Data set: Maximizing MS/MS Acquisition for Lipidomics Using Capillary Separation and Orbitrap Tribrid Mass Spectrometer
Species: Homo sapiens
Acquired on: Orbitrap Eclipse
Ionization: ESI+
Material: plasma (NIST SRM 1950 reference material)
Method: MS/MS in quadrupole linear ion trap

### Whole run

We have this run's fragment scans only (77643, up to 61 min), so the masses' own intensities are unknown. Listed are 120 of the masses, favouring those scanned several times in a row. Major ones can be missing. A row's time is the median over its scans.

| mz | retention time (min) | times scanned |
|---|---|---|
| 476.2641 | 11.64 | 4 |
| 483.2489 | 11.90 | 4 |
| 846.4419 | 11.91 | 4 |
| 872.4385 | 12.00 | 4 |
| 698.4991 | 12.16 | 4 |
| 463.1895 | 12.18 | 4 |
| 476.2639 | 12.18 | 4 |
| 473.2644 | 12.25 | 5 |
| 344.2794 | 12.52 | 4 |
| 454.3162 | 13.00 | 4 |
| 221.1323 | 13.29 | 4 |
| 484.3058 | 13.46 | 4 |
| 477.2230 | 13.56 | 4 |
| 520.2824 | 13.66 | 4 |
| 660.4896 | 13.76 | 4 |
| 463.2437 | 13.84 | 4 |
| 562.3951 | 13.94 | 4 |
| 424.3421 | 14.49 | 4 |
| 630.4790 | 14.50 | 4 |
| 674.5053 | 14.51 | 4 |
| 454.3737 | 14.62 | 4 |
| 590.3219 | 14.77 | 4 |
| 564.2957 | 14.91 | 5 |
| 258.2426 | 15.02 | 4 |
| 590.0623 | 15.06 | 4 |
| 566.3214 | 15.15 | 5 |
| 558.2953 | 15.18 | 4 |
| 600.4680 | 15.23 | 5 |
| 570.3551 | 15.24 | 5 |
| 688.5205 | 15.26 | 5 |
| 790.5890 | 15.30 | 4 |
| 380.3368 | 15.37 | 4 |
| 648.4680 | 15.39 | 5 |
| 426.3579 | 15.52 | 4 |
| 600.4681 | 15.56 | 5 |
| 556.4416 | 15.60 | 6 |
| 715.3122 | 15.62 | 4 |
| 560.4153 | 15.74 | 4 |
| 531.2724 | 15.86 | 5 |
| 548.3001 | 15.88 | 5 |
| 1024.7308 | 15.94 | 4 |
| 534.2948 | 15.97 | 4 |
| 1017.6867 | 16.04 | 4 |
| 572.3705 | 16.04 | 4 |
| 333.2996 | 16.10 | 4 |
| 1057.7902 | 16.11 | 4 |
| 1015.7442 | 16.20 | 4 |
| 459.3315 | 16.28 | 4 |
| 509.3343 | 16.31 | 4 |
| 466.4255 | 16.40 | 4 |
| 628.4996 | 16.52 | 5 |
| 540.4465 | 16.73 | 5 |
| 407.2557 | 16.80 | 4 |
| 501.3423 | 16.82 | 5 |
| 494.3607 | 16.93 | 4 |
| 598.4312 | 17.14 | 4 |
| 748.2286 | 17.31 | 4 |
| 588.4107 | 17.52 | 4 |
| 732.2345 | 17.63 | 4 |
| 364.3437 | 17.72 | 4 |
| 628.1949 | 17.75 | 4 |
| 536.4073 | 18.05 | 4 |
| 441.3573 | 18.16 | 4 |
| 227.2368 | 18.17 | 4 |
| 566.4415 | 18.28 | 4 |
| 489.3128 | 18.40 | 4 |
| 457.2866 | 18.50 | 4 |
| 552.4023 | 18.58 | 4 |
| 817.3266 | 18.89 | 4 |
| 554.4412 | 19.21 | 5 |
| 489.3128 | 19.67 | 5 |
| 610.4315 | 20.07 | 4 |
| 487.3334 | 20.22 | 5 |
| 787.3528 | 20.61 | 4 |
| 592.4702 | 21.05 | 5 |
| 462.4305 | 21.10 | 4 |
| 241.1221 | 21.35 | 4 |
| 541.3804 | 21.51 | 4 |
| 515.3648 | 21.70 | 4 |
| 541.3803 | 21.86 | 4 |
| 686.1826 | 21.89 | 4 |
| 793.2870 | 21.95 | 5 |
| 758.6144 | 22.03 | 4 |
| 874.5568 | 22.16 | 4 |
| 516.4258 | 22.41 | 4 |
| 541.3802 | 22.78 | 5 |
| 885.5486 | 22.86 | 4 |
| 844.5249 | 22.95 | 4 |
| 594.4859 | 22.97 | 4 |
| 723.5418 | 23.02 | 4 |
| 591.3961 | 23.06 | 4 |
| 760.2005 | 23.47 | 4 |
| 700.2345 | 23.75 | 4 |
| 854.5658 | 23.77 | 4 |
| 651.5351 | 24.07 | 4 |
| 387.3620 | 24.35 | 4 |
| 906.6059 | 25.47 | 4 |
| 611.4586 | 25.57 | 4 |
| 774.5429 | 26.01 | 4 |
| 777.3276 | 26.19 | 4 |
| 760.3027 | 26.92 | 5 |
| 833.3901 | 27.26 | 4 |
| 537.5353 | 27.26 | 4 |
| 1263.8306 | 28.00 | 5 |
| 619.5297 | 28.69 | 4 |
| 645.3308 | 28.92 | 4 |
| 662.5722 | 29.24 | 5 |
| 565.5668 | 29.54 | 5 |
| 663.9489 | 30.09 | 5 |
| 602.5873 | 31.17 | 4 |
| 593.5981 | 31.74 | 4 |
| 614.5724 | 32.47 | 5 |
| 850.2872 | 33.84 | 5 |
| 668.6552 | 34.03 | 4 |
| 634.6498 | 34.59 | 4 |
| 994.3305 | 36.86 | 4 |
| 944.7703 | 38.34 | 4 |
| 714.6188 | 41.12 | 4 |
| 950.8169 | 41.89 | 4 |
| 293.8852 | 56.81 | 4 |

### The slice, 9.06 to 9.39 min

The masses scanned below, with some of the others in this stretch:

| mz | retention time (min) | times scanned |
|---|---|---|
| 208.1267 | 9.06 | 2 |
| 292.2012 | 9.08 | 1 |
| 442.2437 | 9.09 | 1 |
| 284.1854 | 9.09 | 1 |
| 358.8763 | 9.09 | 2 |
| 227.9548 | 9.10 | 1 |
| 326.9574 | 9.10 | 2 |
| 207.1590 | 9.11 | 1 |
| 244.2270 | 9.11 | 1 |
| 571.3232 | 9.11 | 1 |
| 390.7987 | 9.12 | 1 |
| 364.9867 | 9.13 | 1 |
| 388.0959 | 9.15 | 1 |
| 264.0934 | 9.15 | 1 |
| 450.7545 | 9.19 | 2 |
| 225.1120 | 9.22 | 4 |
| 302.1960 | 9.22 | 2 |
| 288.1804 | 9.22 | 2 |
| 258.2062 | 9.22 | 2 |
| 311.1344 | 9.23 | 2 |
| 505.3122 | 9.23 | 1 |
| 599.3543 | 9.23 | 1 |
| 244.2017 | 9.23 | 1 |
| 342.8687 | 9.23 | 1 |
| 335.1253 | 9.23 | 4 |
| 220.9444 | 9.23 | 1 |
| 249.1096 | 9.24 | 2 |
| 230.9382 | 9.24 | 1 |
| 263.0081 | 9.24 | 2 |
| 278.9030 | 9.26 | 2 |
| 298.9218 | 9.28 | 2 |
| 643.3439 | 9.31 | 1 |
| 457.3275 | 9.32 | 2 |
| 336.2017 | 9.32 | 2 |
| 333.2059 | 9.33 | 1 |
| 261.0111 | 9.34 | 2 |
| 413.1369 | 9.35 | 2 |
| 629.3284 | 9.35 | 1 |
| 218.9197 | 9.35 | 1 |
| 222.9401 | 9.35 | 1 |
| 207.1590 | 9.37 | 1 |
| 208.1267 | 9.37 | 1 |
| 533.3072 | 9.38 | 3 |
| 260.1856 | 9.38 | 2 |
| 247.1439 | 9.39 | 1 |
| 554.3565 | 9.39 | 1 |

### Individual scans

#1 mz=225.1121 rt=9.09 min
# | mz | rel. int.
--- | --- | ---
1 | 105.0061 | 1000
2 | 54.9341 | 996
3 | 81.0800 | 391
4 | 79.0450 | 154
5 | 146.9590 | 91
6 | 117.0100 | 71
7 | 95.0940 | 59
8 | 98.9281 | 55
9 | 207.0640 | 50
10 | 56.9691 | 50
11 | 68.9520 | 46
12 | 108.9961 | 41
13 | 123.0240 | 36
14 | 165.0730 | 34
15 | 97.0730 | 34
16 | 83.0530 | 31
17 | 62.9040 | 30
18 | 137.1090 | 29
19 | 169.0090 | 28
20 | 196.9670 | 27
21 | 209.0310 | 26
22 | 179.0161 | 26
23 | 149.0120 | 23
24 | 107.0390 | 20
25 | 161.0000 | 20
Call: Composition C12H17O4+; not identified further. A better scan would help confirm this. Much of the strong signal is not assigned to this ion.

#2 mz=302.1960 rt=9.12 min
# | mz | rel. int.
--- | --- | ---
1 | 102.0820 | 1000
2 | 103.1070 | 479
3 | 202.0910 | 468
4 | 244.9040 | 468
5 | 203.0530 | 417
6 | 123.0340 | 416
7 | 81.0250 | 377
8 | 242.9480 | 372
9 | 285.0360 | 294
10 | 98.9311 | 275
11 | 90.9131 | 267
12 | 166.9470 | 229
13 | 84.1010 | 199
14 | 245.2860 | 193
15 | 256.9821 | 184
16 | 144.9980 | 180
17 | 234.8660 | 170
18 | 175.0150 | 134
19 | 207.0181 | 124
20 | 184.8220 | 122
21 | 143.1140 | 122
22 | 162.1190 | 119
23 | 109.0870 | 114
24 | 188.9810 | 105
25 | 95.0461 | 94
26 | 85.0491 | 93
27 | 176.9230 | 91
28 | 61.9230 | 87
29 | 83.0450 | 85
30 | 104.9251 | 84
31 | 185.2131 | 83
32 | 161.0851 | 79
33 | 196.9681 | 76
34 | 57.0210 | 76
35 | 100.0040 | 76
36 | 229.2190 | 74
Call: Best ion formula, uncertain: C15H28NO5+. Another ion of the same compound would help confirm this. Much of the strong signal is not assigned to this ion.

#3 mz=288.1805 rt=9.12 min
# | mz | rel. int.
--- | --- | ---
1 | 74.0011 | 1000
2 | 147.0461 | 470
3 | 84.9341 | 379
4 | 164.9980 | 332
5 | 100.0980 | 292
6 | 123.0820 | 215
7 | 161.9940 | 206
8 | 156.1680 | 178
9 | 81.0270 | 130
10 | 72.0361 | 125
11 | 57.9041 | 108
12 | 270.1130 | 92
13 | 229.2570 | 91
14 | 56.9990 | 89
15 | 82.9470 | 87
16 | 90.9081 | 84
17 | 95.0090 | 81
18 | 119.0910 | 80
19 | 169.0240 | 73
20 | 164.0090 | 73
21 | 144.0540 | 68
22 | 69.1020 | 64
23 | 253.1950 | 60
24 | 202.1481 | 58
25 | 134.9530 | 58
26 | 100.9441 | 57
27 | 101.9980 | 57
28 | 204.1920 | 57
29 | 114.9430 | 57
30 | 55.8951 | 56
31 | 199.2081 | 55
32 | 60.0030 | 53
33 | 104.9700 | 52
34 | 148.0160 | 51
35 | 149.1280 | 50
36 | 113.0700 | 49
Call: Formula: undetermined. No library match.

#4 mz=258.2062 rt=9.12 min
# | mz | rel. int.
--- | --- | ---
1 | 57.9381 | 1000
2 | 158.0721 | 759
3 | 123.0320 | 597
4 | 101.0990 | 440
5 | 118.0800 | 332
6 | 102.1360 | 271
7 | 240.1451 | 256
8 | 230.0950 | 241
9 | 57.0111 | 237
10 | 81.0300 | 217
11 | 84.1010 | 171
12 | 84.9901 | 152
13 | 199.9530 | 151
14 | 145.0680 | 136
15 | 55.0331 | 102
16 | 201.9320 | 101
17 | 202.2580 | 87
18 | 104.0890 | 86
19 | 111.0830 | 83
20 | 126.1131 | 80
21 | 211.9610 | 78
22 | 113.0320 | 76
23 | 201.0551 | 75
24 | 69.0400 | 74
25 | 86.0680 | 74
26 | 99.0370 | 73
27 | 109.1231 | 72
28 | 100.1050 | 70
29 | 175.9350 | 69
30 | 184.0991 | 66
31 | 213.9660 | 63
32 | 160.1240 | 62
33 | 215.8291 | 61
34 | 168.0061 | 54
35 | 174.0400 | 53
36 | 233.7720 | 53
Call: Best ion formula, uncertain: C14H28NO3+. Much of the strong signal is not assigned to this ion.

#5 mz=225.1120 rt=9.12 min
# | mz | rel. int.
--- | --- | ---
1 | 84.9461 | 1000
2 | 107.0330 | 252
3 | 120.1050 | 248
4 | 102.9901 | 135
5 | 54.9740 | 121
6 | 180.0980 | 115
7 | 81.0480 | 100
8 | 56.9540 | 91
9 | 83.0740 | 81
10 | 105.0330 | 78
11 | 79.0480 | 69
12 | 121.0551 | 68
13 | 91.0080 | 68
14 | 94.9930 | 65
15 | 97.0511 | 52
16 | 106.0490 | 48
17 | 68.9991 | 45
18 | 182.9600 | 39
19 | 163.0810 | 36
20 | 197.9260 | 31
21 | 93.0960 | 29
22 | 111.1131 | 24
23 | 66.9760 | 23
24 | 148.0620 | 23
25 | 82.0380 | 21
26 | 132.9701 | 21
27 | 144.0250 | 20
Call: Composition C12H17O4+; not identified further. A better scan would help confirm this. Much of the strong signal is not assigned to this ion.

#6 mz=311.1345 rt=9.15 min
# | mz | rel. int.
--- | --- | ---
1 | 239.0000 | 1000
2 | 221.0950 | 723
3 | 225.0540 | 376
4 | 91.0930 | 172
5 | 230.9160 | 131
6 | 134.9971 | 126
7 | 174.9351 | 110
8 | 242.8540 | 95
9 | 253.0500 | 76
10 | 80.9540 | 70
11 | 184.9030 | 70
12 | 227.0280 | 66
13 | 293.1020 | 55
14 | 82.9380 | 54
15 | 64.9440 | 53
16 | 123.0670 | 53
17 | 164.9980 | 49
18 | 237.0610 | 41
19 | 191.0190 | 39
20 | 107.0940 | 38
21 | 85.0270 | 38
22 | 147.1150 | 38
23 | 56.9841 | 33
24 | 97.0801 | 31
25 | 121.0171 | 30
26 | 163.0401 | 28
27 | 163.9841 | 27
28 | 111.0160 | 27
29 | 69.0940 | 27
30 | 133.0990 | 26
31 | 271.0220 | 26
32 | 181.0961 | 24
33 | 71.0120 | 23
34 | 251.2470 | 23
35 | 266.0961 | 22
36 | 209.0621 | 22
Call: Reads as siloxane background ion. A better scan would help confirm this.

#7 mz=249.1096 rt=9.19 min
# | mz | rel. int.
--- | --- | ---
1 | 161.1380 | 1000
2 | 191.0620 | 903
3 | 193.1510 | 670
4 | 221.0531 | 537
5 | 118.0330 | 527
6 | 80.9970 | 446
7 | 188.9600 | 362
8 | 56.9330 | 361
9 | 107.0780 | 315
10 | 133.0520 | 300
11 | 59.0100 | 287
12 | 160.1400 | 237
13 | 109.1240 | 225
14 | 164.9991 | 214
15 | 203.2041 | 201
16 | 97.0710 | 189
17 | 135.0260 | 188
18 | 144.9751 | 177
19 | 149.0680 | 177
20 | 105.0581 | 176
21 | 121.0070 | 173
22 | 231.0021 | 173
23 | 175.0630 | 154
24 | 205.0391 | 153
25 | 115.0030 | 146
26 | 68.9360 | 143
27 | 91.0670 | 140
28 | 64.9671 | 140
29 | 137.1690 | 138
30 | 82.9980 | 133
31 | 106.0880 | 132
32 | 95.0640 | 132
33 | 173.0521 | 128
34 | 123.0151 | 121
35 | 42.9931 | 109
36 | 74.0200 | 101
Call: Best ion formula, uncertain: C12H18NaO4+.

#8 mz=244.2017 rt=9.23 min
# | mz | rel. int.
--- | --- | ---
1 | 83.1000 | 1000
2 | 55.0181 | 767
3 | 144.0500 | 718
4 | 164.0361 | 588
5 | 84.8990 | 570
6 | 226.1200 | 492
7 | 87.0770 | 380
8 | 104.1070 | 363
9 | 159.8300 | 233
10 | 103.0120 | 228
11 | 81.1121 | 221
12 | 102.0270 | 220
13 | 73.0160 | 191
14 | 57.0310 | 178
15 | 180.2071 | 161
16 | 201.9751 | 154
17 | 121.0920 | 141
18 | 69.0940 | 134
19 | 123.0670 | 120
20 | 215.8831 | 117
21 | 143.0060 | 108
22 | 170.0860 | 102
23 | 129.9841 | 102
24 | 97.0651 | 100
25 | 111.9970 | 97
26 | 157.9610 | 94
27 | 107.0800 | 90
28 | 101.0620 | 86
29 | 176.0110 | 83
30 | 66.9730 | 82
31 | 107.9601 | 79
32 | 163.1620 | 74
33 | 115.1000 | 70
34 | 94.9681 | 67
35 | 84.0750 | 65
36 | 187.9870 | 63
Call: Formula: undetermined. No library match.

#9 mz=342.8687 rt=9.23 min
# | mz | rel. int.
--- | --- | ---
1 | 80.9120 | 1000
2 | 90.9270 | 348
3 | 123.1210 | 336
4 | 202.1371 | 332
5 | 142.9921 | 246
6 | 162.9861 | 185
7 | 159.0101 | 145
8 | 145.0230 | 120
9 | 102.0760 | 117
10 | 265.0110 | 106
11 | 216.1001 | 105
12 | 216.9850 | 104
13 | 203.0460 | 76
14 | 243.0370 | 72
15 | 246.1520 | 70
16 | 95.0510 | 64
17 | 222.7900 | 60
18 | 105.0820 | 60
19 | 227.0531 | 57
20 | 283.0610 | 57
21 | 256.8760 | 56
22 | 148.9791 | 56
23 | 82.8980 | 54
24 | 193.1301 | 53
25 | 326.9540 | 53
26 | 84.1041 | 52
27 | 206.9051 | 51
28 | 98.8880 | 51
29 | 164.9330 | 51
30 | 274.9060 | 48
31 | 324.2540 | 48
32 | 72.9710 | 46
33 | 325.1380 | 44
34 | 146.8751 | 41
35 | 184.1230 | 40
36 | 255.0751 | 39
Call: Probably not a sample metabolite as such: salt cluster ion, C3H3O6Cl2Na6+. A better scan would help confirm this.

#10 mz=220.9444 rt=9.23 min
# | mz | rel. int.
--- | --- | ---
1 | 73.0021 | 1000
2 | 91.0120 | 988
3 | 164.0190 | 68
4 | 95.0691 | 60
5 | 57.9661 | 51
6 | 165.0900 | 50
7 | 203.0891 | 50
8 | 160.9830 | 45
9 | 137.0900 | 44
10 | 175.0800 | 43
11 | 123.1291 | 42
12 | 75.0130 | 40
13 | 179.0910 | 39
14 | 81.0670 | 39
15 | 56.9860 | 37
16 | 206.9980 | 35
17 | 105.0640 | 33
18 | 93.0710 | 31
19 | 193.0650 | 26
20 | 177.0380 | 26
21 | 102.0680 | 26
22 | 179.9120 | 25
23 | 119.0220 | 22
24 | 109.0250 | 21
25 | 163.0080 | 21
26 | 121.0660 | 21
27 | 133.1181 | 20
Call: Reads as siloxane background ion. A better scan would help confirm this.

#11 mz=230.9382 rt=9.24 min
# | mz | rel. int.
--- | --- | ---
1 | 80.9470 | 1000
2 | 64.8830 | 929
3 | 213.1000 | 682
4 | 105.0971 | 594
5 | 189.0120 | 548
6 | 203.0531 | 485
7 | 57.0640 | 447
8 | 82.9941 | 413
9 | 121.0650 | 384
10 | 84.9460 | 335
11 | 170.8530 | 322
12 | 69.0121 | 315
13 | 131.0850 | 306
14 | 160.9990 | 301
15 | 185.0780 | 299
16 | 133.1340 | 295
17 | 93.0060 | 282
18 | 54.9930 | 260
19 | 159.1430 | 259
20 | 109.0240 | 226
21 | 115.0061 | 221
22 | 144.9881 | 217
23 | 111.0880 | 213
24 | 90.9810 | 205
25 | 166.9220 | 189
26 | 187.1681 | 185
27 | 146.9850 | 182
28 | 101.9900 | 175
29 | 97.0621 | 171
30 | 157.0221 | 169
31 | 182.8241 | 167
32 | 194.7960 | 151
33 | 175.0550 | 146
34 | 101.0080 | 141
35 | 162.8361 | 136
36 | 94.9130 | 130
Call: Precursor loses CH2O2 + H2O to 166.9220. Formula: undetermined. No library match.

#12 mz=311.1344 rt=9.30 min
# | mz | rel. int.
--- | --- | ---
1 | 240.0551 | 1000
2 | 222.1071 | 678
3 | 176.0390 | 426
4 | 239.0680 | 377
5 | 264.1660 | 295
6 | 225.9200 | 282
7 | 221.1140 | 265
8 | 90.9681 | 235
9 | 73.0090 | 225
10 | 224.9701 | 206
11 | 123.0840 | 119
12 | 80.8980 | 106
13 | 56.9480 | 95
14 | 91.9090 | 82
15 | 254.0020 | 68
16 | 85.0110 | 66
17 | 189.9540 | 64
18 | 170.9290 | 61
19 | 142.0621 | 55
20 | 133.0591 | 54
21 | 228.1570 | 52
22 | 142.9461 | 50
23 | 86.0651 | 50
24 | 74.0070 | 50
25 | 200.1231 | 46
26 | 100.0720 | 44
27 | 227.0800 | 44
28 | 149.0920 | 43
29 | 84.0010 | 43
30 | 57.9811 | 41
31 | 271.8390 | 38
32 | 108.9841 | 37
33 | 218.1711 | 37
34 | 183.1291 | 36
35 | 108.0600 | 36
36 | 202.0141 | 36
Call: Reads as siloxane background ion. A better scan would help confirm this.

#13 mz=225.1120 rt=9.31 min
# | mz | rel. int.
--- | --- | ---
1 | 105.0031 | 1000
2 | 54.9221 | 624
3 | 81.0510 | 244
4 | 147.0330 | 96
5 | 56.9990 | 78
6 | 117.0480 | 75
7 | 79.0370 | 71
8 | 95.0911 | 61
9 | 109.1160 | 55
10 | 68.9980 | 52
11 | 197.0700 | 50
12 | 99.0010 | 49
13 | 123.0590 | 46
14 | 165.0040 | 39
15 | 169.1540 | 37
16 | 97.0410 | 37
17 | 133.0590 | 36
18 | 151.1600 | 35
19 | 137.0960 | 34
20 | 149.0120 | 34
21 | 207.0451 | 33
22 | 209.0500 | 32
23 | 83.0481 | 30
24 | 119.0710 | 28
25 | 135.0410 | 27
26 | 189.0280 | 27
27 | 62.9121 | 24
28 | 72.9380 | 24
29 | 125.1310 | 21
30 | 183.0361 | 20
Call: Composition C12H17O4+; not identified further. A better scan would help confirm this. Much of the strong signal is not assigned to this ion.

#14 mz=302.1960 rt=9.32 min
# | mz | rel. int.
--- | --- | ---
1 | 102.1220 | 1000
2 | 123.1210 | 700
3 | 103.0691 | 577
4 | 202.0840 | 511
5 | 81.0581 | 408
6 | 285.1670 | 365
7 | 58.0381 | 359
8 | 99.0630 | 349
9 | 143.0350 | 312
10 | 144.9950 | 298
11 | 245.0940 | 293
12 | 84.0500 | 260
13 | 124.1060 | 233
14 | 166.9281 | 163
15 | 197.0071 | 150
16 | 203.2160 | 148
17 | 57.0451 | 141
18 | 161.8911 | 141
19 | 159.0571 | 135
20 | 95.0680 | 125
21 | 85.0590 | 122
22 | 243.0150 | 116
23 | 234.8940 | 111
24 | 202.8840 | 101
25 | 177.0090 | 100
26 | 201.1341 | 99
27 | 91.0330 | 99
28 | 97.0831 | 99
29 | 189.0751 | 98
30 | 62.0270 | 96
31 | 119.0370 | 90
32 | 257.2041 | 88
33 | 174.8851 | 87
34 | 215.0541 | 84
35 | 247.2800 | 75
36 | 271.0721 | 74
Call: Best ion formula, uncertain: C15H28NO5+. A better scan would help confirm this. Much of the strong signal is not assigned to this ion.

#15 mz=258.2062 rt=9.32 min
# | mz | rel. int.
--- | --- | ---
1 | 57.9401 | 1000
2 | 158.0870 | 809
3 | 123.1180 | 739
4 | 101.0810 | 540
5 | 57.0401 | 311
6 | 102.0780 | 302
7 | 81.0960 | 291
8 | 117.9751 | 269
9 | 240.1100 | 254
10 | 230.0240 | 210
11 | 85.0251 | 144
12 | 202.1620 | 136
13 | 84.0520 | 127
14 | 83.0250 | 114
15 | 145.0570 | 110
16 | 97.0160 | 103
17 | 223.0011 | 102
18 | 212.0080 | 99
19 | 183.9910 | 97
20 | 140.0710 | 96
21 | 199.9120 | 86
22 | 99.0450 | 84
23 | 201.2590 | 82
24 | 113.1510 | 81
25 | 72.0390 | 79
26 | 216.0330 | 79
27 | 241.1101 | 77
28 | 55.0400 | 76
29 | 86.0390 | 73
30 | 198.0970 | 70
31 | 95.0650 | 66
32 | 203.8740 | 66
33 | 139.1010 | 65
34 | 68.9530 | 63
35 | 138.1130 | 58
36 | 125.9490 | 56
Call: Best ion formula, uncertain: C14H28NO3+. Much of the strong signal is not assigned to this ion.

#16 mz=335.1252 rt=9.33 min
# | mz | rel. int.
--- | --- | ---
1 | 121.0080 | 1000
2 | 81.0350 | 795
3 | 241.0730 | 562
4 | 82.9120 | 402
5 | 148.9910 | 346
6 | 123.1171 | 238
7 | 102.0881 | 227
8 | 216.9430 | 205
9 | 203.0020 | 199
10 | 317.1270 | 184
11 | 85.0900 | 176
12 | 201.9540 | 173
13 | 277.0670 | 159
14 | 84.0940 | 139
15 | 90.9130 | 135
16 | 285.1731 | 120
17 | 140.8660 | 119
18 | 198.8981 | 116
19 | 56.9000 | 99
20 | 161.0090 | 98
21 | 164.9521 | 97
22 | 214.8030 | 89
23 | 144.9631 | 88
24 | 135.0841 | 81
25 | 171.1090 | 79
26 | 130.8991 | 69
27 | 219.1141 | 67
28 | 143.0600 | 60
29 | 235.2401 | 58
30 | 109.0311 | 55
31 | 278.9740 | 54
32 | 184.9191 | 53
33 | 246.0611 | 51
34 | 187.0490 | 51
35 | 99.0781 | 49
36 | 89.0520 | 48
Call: Formula: undetermined. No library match.

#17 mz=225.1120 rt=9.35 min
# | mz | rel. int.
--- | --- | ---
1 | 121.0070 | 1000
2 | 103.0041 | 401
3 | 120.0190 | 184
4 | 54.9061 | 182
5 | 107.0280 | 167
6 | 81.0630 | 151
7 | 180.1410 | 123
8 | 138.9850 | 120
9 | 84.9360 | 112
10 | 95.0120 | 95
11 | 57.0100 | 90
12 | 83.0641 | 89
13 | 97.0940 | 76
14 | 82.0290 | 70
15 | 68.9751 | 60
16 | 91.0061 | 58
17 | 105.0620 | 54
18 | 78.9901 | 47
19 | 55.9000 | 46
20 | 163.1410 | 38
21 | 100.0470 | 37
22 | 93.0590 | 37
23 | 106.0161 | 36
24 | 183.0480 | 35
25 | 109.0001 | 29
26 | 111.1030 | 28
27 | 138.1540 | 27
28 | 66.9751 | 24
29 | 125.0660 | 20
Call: Composition C12H17O4+; not identified further. A better scan would help confirm this. Much of the strong signal is not assigned to this ion.

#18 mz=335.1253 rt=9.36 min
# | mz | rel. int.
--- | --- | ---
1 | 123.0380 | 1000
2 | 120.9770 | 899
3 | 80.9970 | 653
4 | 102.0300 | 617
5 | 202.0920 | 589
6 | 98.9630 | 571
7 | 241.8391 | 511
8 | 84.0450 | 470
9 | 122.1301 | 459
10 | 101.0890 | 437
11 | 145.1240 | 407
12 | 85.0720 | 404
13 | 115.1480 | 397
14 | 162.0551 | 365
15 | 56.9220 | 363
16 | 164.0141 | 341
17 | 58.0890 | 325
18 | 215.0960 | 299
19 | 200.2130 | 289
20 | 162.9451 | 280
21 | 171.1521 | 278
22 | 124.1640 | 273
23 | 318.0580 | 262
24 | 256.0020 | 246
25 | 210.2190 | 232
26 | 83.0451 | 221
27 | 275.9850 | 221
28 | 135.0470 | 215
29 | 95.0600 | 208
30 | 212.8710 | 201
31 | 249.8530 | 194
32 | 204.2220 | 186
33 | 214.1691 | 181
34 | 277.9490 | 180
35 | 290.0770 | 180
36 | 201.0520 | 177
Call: Formula: undetermined. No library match.

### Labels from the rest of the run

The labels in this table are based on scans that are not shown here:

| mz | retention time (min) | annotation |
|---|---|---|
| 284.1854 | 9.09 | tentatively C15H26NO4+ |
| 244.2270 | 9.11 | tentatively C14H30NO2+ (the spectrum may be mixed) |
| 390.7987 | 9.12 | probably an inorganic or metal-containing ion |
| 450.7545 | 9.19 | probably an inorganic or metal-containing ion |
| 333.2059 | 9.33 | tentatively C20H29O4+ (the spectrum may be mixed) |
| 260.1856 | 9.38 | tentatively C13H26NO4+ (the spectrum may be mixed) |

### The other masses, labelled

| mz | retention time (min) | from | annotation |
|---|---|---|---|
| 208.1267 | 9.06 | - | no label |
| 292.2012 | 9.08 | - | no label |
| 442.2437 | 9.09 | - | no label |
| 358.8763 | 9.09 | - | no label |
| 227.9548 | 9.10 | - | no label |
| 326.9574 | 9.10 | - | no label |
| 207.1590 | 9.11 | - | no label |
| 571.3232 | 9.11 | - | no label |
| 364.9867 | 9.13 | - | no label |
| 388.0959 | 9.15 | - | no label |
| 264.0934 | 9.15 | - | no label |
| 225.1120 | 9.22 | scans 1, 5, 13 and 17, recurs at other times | probably C12H17O4+ (the spectrum may be mixed) (perhaps background, or a peak's tail) |
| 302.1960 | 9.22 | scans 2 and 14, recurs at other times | tentatively C15H28NO5+ (the spectrum may be mixed) (perhaps background, or a peak's tail) |
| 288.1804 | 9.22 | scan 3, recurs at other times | no label (perhaps background, or a peak's tail) |
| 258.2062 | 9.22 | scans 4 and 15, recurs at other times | tentatively C14H28NO3+ (the spectrum may be mixed) (perhaps background, or a peak's tail) |
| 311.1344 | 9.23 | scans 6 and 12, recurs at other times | probably a siloxane background ion (perhaps background, or a peak's tail) |
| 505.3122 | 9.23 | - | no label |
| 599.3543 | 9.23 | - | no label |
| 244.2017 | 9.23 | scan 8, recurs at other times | no label (perhaps background, or a peak's tail) |
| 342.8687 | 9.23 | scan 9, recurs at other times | probably a salt cluster ion (perhaps background, or a peak's tail) |
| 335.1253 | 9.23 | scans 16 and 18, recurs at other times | no label (perhaps background, or a peak's tail) |
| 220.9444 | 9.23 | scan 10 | probably a siloxane background ion |
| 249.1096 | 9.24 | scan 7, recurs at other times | tentatively C12H18NaO4+ (perhaps background, or a peak's tail) |
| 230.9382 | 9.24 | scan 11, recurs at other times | no label (perhaps background, or a peak's tail) |
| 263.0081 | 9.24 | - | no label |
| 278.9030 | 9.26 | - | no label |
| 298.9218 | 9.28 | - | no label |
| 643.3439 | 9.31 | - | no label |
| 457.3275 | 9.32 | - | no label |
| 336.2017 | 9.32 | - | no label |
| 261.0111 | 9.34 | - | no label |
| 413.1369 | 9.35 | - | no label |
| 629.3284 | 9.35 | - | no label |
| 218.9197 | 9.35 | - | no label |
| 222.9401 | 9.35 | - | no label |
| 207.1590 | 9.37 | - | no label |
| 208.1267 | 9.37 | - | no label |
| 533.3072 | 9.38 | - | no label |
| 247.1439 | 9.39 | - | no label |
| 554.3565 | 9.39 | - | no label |